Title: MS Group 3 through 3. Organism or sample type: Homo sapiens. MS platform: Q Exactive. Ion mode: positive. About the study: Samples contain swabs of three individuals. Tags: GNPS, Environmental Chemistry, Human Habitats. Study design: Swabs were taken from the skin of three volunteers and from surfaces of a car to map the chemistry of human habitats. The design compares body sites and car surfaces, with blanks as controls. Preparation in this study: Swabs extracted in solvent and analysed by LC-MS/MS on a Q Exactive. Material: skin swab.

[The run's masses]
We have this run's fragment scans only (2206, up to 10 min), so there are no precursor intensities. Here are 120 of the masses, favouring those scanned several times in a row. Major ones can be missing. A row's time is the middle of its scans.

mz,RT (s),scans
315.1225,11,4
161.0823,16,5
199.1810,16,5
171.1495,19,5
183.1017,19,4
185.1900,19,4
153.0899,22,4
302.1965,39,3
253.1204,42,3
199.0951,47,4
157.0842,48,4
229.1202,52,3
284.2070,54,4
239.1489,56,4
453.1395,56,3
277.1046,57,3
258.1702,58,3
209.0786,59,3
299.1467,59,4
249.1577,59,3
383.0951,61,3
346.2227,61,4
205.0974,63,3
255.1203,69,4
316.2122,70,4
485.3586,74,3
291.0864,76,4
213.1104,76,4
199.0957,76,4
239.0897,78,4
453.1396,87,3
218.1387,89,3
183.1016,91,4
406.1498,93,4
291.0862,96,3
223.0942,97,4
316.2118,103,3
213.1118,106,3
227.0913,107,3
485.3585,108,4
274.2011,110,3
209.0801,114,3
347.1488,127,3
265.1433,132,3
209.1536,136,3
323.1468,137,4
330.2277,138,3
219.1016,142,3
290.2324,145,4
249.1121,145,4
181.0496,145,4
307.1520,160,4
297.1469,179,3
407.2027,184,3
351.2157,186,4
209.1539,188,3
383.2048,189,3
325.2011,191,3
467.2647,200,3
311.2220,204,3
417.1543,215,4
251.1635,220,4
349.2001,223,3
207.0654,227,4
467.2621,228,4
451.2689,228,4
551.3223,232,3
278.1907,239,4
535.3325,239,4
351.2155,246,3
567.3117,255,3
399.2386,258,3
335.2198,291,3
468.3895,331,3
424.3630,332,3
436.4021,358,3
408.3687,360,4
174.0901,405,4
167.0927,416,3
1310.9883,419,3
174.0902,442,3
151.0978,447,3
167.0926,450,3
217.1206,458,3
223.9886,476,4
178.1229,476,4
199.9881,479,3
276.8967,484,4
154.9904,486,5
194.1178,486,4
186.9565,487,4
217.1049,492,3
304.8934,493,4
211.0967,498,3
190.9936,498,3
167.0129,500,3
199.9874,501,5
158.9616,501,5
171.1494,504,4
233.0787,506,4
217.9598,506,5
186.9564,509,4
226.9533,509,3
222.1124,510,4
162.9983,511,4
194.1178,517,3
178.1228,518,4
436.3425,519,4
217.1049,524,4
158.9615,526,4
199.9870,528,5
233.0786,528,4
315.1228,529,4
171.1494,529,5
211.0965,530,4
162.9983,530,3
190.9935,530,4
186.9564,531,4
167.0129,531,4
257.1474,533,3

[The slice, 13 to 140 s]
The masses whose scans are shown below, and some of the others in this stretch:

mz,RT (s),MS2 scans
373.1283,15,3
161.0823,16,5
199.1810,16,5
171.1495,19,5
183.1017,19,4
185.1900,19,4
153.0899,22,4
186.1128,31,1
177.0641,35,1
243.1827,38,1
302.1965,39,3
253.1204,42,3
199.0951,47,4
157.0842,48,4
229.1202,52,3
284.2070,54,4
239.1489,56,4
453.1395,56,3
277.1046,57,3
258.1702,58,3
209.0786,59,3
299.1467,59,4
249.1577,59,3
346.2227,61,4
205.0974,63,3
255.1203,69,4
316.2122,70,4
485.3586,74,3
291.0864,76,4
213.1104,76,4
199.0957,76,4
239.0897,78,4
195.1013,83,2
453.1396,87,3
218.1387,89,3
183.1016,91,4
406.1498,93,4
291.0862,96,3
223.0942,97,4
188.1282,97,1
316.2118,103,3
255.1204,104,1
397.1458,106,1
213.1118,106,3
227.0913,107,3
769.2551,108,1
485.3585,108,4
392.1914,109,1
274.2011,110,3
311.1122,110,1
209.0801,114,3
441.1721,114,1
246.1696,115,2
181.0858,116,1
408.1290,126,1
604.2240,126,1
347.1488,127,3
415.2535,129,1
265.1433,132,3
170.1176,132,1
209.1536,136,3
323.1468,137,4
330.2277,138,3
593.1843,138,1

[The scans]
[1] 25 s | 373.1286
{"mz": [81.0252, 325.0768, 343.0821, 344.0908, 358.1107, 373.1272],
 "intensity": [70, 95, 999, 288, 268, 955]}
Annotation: Ion formula C20H21O7+; adduct and structure open.
Assigned peaks:
343.0821 = C18H15O7+ (loss of C2H6)
344.0908 = C18H16O7+•
373.1272 = C20H21O7+ (precursor)
Possible structures for C20H20O7 [M+H]+ (probability):
15% 3,4',5,6,7-Pentamethoxyflavone, COc1ccc(-c2oc3cc(OC)c(OC)c(OC)c3c(=O)c2OC)cc1
11% Tangeritin, COc1ccc(-c2cc(=O)c3c(OC)c(OC)c(OC)c(OC)c3o2)cc1
6% Auranetin, COc1ccc(-c2oc3c(OC)c(OC)c(OC)cc3c(=O)c2OC)cc1
68% something else

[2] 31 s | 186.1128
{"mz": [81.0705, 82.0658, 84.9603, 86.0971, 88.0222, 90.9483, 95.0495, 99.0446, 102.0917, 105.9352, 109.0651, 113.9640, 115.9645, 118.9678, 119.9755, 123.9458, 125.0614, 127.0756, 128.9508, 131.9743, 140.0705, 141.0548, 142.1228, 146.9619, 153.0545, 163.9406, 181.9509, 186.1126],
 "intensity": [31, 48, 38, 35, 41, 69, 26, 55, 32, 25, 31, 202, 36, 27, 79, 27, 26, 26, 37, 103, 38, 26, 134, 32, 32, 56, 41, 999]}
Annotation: Ion formula C9H16NO3+; adduct and structure open. A better scan would help confirm this.

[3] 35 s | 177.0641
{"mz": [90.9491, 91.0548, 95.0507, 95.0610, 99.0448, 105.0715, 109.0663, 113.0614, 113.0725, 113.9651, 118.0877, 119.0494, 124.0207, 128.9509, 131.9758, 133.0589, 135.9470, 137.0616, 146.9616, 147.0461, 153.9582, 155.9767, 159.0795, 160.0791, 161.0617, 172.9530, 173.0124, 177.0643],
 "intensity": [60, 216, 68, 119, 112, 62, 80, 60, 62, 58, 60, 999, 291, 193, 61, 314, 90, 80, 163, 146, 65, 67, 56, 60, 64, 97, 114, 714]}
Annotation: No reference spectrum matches. No formula scored well. Small ions: 99.0448 C5H7O2+, 95.0610 C5H7N2+.

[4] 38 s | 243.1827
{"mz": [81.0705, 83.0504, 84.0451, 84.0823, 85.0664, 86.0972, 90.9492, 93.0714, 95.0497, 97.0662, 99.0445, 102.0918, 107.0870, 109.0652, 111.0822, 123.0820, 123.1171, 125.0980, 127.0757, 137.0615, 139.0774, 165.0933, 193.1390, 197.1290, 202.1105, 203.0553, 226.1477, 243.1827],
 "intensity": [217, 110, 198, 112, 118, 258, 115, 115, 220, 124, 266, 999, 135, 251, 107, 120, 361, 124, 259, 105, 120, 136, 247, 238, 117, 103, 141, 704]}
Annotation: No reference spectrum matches. No formula scored well. Small ions: 123.1171 C9H15+, 102.0918 C5H12NO+, 86.0972 C5H12N+, 84.0451 C4H6NO+, 81.0705 C6H9+.

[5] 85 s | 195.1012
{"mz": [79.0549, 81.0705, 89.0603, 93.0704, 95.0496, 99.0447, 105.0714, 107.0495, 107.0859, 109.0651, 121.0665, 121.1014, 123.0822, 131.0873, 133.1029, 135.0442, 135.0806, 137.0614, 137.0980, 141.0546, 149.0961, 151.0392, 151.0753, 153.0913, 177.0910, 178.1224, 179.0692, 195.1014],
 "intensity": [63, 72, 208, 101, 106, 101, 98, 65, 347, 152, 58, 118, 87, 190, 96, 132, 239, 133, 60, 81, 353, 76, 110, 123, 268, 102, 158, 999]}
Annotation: Ion formula C11H15O3+; adduct and structure open.
Assigned peaks:
79.0549 = C6H7+ (loss of C5H8O3)
81.0705 = C6H9+ (loss of C5H6O3)
93.0704 = C7H9+ (loss of C4H6O3)
95.0496 = C6H7O+ (loss of C5H8O2)
99.0447 = C5H7O2+ (loss of C6H8O)
107.0495 = C7H7O+ (loss of C4H8O2)
107.0859 = C8H11+ (loss of C3H4O3)
109.0651 = C7H9O+ (loss of C4H6O2)
121.1014 = C9H13+ (loss of C2H2O3)
135.0442 = C8H7O2+ (loss of C3H8O)
135.0806 = C9H11O+ (loss of C2H4O2)
141.0546 = C7H9O3+ (loss of C4H6)
149.0961 = C10H13O+ (loss of CH2O2)
151.0392 = C8H7O3+ (loss of C3H8)
151.0753 = C9H11O2+ (loss of C2H4O)
153.0913 = C9H13O2+ (loss of C2H2O)
177.0910 = C11H13O2+ (loss of H2O)
195.1014 = C11H15O3+ (precursor)

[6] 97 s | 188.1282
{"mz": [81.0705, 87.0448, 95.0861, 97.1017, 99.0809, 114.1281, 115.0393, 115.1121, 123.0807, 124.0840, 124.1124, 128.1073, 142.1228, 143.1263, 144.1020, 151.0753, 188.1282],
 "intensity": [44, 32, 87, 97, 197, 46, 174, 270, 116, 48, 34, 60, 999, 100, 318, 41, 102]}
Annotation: Ion C9H18NO3+, likely [M+H]+ of C9H17NO3; structure open.
Assigned peaks:
81.0705 = C6H9+ (loss of C3H9NO3)
95.0861 = C7H11+ (loss of C2H7NO3)
97.1017 = C7H13+ (loss of C2H5NO3)
99.0809 = C6H11O+ (loss of C3H7NO2)
114.1281 = C7H16N+ (loss of C2H2O3)
115.0393 = C5H7O3+ (loss of C4H11N)
115.1121 = C7H15O+ (loss of C2H3NO2)
128.1073 = C7H14NO+ (loss of C2H4O2)
142.1228 = C8H16NO+ (loss of CH2O2)
144.1020 = C7H14NO2+ (loss of C2H4O)
188.1282 = C9H18NO3+ (precursor)

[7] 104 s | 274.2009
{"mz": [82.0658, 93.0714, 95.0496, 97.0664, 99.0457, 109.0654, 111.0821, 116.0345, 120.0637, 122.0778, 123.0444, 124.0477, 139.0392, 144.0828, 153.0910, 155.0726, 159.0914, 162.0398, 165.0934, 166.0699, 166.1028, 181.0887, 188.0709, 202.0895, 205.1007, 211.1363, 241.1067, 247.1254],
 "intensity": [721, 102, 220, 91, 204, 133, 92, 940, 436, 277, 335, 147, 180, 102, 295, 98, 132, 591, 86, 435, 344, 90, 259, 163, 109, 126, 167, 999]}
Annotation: Best ion formula, uncertain: C14H28NO4+. A better scan would help confirm this. Much of the strong signal is not assigned to this ion.

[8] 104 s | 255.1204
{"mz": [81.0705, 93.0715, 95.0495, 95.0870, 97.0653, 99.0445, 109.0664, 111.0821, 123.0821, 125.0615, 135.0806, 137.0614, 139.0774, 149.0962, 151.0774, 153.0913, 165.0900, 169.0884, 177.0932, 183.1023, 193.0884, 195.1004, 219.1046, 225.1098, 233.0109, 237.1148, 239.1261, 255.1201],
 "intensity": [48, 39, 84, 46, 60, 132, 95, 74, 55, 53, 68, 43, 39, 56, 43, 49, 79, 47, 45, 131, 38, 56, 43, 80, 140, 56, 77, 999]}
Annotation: Best ion formula, uncertain: C11H20NaO5+. This spectrum alone may not be enough to confirm it.

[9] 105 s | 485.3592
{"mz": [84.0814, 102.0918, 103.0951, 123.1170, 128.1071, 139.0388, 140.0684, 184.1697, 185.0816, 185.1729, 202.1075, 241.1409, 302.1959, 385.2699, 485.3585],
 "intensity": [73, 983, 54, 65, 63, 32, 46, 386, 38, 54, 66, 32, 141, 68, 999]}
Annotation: [M+H]+ of C26H48N2O6; a weak lead is CC1(C)CC(OC(=O)CCC(=O)OC2CC(C)(C)N(CCO)C(C)(C)C2)CC(C)(C)N1CCO or something close to it.
Assigned peaks:
84.0814 = C5H10N+
102.0918 = C5H12NO+
123.1170 = C9H15+
128.1071 = C7H14NO+
184.1697 = C11H22NO+
202.1075 = C9H16NO4+
302.1959 = C15H28NO5+ (loss of C11H21NO)
385.2699 = C20H37N2O5+ (loss of C6H12O)
485.3585 = C26H49N2O6+ (precursor)
Possible structures for C26H48N2O6 [M+H]+ (probability):
39% CC1(C)CC(OC(=O)CCC(=O)OC2CC(C)(C)N(CCO)C(C)(C)C2)CC(C)(C)N1CCO
6% CCON1C(C)(C)CC(OC(=O)CCC(=O)OC2CC(C)(C)N(OCC)C(C)(C)C2)CC1(C)C
55% something else

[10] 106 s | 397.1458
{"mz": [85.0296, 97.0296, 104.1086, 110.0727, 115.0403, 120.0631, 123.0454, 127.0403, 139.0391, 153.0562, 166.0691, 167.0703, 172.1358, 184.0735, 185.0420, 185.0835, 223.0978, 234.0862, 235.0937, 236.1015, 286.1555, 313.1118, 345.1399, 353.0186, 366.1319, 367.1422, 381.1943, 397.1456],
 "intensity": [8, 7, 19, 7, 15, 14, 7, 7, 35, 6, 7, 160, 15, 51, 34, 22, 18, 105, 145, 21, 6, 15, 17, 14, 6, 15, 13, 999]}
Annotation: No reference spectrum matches. No formula scored well. Mass differences fit C6H10O5 to 235.0937. Small ions: 139.0391 C7H7O3+.

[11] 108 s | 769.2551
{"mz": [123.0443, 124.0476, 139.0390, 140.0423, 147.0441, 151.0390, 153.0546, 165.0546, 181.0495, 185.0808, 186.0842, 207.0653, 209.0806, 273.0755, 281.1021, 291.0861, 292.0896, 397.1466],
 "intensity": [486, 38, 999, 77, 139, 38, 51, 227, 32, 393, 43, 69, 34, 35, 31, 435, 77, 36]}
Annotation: Best ion formula, uncertain: C35H45O19+.
Assigned peaks:
123.0443 = C7H7O2+
139.0390 = C7H7O3+
147.0441 = C9H7O2+
153.0546 = C8H9O3+
165.0546 = C9H9O3+
185.0808 = C9H13O4+
207.0653 = C11H11O4+
291.0861 = C15H15O6+

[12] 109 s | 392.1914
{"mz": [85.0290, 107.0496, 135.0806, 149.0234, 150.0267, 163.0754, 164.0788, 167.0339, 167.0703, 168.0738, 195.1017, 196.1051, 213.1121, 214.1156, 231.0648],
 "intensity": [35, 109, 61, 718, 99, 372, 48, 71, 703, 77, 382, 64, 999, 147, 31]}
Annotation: [M+NH4]+ of C17H26O9; a weak lead is Dihydrosyringin, COc1cc(CCCO)cc(OC)c1OC1OC(CO)C(O)C(O)C1O or something close to it. Class: Organooxygen compounds.
Assigned peaks:
107.0496 = C7H7O+
135.0806 = C9H11O+
149.0234 = C8H5O3+
163.0754 = C10H11O2+
167.0339 = C8H7O4+
167.0703 = C9H11O3+
195.1017 = C11H15O3+ (loss of C6H15NO6)
213.1121 = C11H17O4+ (loss of C6H13NO5)

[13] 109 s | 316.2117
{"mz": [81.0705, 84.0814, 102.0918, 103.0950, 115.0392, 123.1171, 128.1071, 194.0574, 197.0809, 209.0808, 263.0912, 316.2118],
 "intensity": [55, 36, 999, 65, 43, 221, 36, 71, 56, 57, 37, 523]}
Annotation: Ion C16H30NO5+, likely [M+H]+ of C16H29NO5; structure open.
Assigned peaks:
81.0705 = C6H9+
102.0918 = C5H12NO+
115.0392 = C5H7O3+
123.1171 = C9H15+ (loss of C7H15NO5)
316.2118 = C16H30NO5+ (precursor)
Possible structures for C16H29NO5 [M+H]+ (probability):
13% COC(=O)CCC(=O)OCCN1C(C)(C)CC(O)CC1(C)C
87% something else

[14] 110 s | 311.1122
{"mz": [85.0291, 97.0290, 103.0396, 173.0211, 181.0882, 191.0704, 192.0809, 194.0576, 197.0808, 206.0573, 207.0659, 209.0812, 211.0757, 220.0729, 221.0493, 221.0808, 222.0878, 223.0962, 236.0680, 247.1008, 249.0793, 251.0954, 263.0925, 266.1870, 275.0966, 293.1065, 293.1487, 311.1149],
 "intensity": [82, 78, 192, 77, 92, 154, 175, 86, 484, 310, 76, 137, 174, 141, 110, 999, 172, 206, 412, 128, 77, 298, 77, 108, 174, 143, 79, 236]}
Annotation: Best ion formula, uncertain: C15H19O7+.
Assigned peaks:
85.0291 = C4H5O2+
97.0290 = C5H5O2+
103.0396 = C4H7O3+
191.0704 = C11H11O3+ (loss of C4H8O4)
197.0808 = C10H13O4+ (loss of C5H6O3)
206.0573 = C11H10O4+•
207.0659 = C11H11O4+ (loss of C4H8O3)
209.0812 = C11H13O4+ (loss of C4H6O3)
211.0757 = C14H11O2+
220.0729 = C12H12O4+•
221.0808 = C12H13O4+ (loss of C3H6O3)
223.0962 = C12H15O4+ (loss of C3H4O3)
236.0680 = C12H12O5+•
263.0925 = C14H15O5+ (loss of CH4O2)
311.1149 = C15H19O7+ (precursor)

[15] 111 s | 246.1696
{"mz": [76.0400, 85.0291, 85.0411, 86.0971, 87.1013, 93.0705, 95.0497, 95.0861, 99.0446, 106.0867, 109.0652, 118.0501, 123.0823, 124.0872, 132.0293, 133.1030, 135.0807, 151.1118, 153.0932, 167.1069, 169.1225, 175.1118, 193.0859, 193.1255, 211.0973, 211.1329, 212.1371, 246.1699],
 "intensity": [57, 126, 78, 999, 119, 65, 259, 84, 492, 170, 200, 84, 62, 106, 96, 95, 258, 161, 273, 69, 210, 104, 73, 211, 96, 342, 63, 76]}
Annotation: Ion formula C12H24NO4+; adduct and structure open.
Assigned peaks:
85.0291 = C4H5O2+ (loss of C8H19NO2)
93.0705 = C7H9+
95.0497 = C6H7O+
95.0861 = C7H11+ (loss of C5H13NO4)
99.0446 = C5H7O2+ (loss of C7H17NO2)
109.0652 = C7H9O+
135.0807 = C9H11O+
151.1118 = C10H15O+
167.1069 = C10H15O2+
169.1225 = C10H17O2+ (loss of C2H7NO2)
175.1118 = C12H15O+
211.1329 = C12H19O3+ (loss of H2O + NH3)
246.1699 = C12H24NO4+ (precursor)

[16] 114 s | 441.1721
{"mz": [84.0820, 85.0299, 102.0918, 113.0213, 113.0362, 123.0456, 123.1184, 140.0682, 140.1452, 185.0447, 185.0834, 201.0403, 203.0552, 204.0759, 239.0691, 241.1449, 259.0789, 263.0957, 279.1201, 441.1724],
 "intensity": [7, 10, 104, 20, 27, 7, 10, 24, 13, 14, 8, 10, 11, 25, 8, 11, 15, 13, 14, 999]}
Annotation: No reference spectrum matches. No formula scored well. Mass differences fit C6H10O5 to 279.1201. Small ions: 102.0918 C5H12NO+.

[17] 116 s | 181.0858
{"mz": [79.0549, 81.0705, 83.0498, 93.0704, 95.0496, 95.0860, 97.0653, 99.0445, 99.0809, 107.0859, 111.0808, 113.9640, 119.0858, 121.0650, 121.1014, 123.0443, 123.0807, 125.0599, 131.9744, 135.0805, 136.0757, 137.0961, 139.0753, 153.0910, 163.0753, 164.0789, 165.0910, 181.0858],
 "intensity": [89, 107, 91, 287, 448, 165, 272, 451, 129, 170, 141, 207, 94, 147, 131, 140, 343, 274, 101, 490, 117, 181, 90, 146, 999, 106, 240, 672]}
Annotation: Ion formula C10H13O3+; adduct and structure open.
Assigned peaks:
79.0549 = C6H7+ (loss of C4H6O3)
81.0705 = C6H9+ (loss of C4H4O3)
83.0498 = C5H7O+ (loss of C5H6O2)
93.0704 = C7H9+ (loss of C3H4O3)
95.0496 = C6H7O+ (loss of C4H6O2)
95.0860 = C7H11+ (loss of C3H2O3)
97.0653 = C6H9O+ (loss of C4H4O2)
99.0445 = C5H7O2+ (loss of C5H6O)
99.0809 = C6H11O+ (loss of C4H2O2)
107.0859 = C8H11+ (loss of C2H2O3)
111.0808 = C7H11O+ (loss of C3H2O2)
119.0858 = C9H11+ (loss of CH2O3)
121.0650 = C8H9O+ (loss of C2H4O2)
123.0443 = C7H7O2+ (loss of C3H6O)
125.0599 = C7H9O2+ (loss of C3H4O)
135.0805 = C9H11O+ (loss of CH2O2)
137.0961 = C9H13O+ (loss of CO2)
139.0753 = C8H11O2+ (loss of C2H2O)
153.0910 = C9H13O2+ (loss of CO)
163.0753 = C10H11O2+ (loss of H2O)
181.0858 = C10H13O3+ (precursor)

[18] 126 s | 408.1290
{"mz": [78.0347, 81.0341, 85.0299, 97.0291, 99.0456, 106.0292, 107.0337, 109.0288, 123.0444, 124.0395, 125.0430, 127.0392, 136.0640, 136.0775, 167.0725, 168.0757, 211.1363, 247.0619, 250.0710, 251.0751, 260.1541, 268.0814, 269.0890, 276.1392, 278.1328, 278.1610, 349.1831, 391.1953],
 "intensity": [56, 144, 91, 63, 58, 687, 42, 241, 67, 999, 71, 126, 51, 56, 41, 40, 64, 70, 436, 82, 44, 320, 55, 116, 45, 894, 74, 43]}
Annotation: Ion C19H22NO9+, likely [M+H]+ of C19H21NO9; structure open. Class: Organooxygen compounds.
Assigned peaks:
78.0347 = C5H4N+
81.0341 = C5H5O+
97.0291 = C5H5O2+
106.0292 = C6H4NO+
109.0288 = C6H5O2+
123.0444 = C7H7O2+
124.0395 = C6H6NO2+
127.0392 = C6H7O3+
250.0710 = C12H12NO5+ (loss of C7H10O4)
268.0814 = C12H14NO6+ (loss of C7H8O3)
Possible structures for C19H21NO9 [M+H]+ (probability):
7% COc1cc(O)ccc1OC1OC(COC(=O)c2cccnc2)C(O)C(O)C1O (in silico)
3% COc1cc(OC2OC(COC(=O)c3cccnc3)C(O)C(O)C2O)ccc1O (in silico)
90% something else

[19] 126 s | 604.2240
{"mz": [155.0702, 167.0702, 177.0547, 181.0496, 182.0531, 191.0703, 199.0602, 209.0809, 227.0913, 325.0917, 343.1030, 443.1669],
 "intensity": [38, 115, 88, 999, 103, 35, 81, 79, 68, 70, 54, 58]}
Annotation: Ion C26H38NO15+, likely [M+NH4]+ of C26H34O15; structure open. Class: Tannins.
Assigned peaks:
167.0702 = C9H11O3+
177.0547 = C10H9O3+
181.0496 = C9H9O4+
199.0602 = C9H11O5+
209.0809 = C11H13O4+
227.0913 = C11H15O5+
325.0917 = C15H17O8+
343.1030 = C15H19O9+
Possible structures for C26H34O15 [M+NH4]+ (probability):
45% COc1cc(C(=O)OCC2OC(OC(CO)C(O)c3cc(OC)c(O)c(OC)c3)C(O)C(O)C2O)cc(OC)c1O
10% COc1cc(C(=O)OCC2OC(Oc3c(OC)cc(C(O)C(O)CO)cc3OC)C(O)C(O)C2O)cc(OC)c1O (in silico)
45% something else

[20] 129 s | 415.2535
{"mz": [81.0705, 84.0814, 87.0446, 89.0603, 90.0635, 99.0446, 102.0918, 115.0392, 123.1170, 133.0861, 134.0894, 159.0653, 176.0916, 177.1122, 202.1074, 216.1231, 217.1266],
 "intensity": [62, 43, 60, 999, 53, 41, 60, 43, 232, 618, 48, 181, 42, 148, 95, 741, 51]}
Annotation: Likely Nonaethylene glycol, OCCOCCOCCOCCOCCOCCOCCOCCOCCO (C18H38O10, [M+H]+). Class: Organooxygen compounds.
Assigned peaks:
81.0705 = C6H9+
87.0446 = C4H7O2+
89.0603 = C4H9O2+ (*CCOCCO)
99.0446 = C5H7O2+
115.0392 = C5H7O3+
123.1170 = C9H15+
133.0861 = C6H13O3+ (*CCOCCOCCO)
159.0653 = C7H11O4+
177.1122 = C8H17O4+ (*CCOCCOCCOCCO)
Possible structures for C18H38O10 [M+H]+ (probability):
86% Nonaethylene glycol, OCCOCCOCCOCCOCCOCCOCCOCCOCCO
14% something else

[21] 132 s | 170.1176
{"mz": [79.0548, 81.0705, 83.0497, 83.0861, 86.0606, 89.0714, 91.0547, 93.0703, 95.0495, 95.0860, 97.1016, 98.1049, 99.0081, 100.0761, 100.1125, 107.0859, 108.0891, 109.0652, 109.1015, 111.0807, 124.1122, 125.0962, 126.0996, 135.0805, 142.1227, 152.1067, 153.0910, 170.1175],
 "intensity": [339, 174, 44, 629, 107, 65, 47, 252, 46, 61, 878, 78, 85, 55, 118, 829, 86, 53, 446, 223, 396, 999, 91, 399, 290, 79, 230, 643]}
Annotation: Ion formula C9H16NO2+; adduct and structure open.
Assigned peaks:
79.0548 = C6H7+ (loss of C3H9NO2)
81.0705 = C6H9+ (loss of C3H7NO2)
83.0497 = C5H7O+ (loss of C4H9NO)
83.0861 = C6H11+ (loss of C3H5NO2)
86.0606 = C4H8NO+ (loss of C5H8O)
91.0547 = C7H7+
93.0703 = C7H9+ (loss of C2H7NO2)
95.0495 = C6H7O+ (loss of C3H9NO)
95.0860 = C7H11+ (loss of C2H5NO2)
97.1016 = C7H13+ (loss of C2H3NO2)
100.0761 = C5H10NO+ (loss of C4H6O)
100.1125 = C6H14N+ (loss of C3H2O2)
107.0859 = C8H11+ (loss of CH5NO2)
109.0652 = C7H9O+ (loss of C2H7NO)
109.1015 = C8H13+ (loss of CH3NO2)
111.0807 = C7H11O+ (loss of C2H5NO)
124.1122 = C8H14N+ (loss of CH2O2)
135.0805 = C9H11O+ (loss of H2O + NH3)
142.1227 = C8H16NO+ (loss of CO)
152.1067 = C9H14NO+ (loss of H2O)
153.0910 = C9H13O2+ (loss of NH3)
170.1175 = C9H16NO2+ (precursor)
Possible structures for C9H17NO3 [M+H-H2O]+ (probability):
10% 9-amino-9-oxononanoic acid, NC(=O)CCCCCCCC(=O)O
90% something else

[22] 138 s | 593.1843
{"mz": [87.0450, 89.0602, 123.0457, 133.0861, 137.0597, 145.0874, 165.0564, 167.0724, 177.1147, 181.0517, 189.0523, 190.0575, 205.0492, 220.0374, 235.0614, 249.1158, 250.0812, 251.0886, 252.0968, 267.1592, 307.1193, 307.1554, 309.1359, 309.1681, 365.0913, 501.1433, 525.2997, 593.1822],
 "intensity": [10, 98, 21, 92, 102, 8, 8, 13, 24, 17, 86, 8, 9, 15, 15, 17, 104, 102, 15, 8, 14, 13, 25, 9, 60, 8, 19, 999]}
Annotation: Ion C26H34NaO14+, likely [M+Na]+ of C26H34O14; structure open.
Assigned peaks:
87.0450 = C4H7O2+
89.0602 = C4H9O2+
133.0861 = C6H13O3+
137.0597 = C8H9O2+
189.0523 = C9H10NaO3+
205.0492 = C11H9O4+
220.0374 = C11H8O5+•
235.0614 = C12H11O5+
250.0812 = C11H15NaO5+•
251.0886 = C11H16NaO5+
267.1592 = C15H23O4+
307.1193 = C16H19O6+
307.1554 = C17H23O5+
309.1681 = C15H26NaO5+
593.1822 = C26H34NaO14+ (precursor)
Possible structures for C26H34O14 [M+Na]+ (probability):
13% COc1cc(C(=O)OCC2OC(Oc3c(OC)cc(CC(O)CO)cc3OC)C(O)C(O)C2O)cc(OC)c1O (in silico)
87% something else

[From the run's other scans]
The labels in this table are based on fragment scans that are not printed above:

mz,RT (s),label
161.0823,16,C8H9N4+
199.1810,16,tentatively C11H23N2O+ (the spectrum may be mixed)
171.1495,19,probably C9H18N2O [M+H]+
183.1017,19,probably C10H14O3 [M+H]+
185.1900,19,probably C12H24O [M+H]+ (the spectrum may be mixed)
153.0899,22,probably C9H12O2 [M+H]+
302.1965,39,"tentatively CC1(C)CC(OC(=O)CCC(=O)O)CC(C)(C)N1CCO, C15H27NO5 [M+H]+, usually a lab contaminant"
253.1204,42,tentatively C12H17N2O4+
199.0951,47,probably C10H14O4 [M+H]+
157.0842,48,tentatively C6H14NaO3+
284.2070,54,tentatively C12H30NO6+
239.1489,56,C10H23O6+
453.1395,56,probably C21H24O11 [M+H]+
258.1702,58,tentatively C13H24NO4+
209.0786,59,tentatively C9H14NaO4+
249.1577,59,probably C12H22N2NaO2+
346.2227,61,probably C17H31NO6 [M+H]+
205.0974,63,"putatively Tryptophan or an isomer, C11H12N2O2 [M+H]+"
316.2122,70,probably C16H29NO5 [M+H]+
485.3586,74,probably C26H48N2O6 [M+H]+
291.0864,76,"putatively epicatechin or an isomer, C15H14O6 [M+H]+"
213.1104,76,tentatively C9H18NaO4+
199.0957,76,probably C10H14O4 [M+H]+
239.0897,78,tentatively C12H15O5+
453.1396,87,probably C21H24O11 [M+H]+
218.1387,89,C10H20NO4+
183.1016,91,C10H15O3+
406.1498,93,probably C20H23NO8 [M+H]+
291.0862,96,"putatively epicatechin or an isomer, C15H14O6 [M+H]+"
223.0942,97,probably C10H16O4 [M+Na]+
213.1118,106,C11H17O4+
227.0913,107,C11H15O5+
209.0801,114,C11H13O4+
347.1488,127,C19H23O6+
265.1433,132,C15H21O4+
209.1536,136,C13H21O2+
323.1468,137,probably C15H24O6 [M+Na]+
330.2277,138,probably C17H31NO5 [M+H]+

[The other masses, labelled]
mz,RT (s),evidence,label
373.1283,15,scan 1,C20H21O7+
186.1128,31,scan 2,probably C9H16NO3+
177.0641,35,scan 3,unassigned
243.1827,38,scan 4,unassigned
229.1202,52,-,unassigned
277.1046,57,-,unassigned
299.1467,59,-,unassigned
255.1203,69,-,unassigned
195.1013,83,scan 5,C11H15O3+
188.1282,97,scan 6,probably C9H17NO3 [M+H]+
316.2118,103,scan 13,probably C16H29NO5 [M+H]+
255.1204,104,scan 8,tentatively C11H20NaO5+
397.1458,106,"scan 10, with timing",probably [M+Na]+ of the molecule that gives 392.1914 (tentatively Dihydrosyringin or an isomer)
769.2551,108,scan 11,tentatively C35H45O19+
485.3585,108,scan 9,"tentatively CC1(C)CC(OC(=O)CCC(=O)OC2CC(C)(C)N(CCO)C(C)(C)C2)CC(C)(C)N1CCO or an isomer, C26H48N2O6 [M+H]+, usually a lab contaminant"
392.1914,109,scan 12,"tentatively Dihydrosyringin or an isomer, C17H26O9 [M+NH4]+"
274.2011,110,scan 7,tentatively C14H28NO4+ (the spectrum may be mixed)
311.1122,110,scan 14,tentatively C15H19O7+
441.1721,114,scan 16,unassigned
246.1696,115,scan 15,C12H24NO4+
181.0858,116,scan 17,C10H13O3+
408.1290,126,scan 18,probably C19H21NO9 [M+H]+
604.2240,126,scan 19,probably C26H34O15 [M+NH4]+
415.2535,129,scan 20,"likely Nonaethylene glycol, C18H38O10 [M+H]+, usually a lab contaminant"
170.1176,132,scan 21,C9H16NO2+
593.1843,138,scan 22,probably C26H34O14 [M+Na]+

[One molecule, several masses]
- At 109 s, 2 masses probably come from one molecule, tentatively Dihydrosyringin or an isomer (C17H26O9): 392.1914 [M+NH4]+ and 397.1458 [M+Na]+.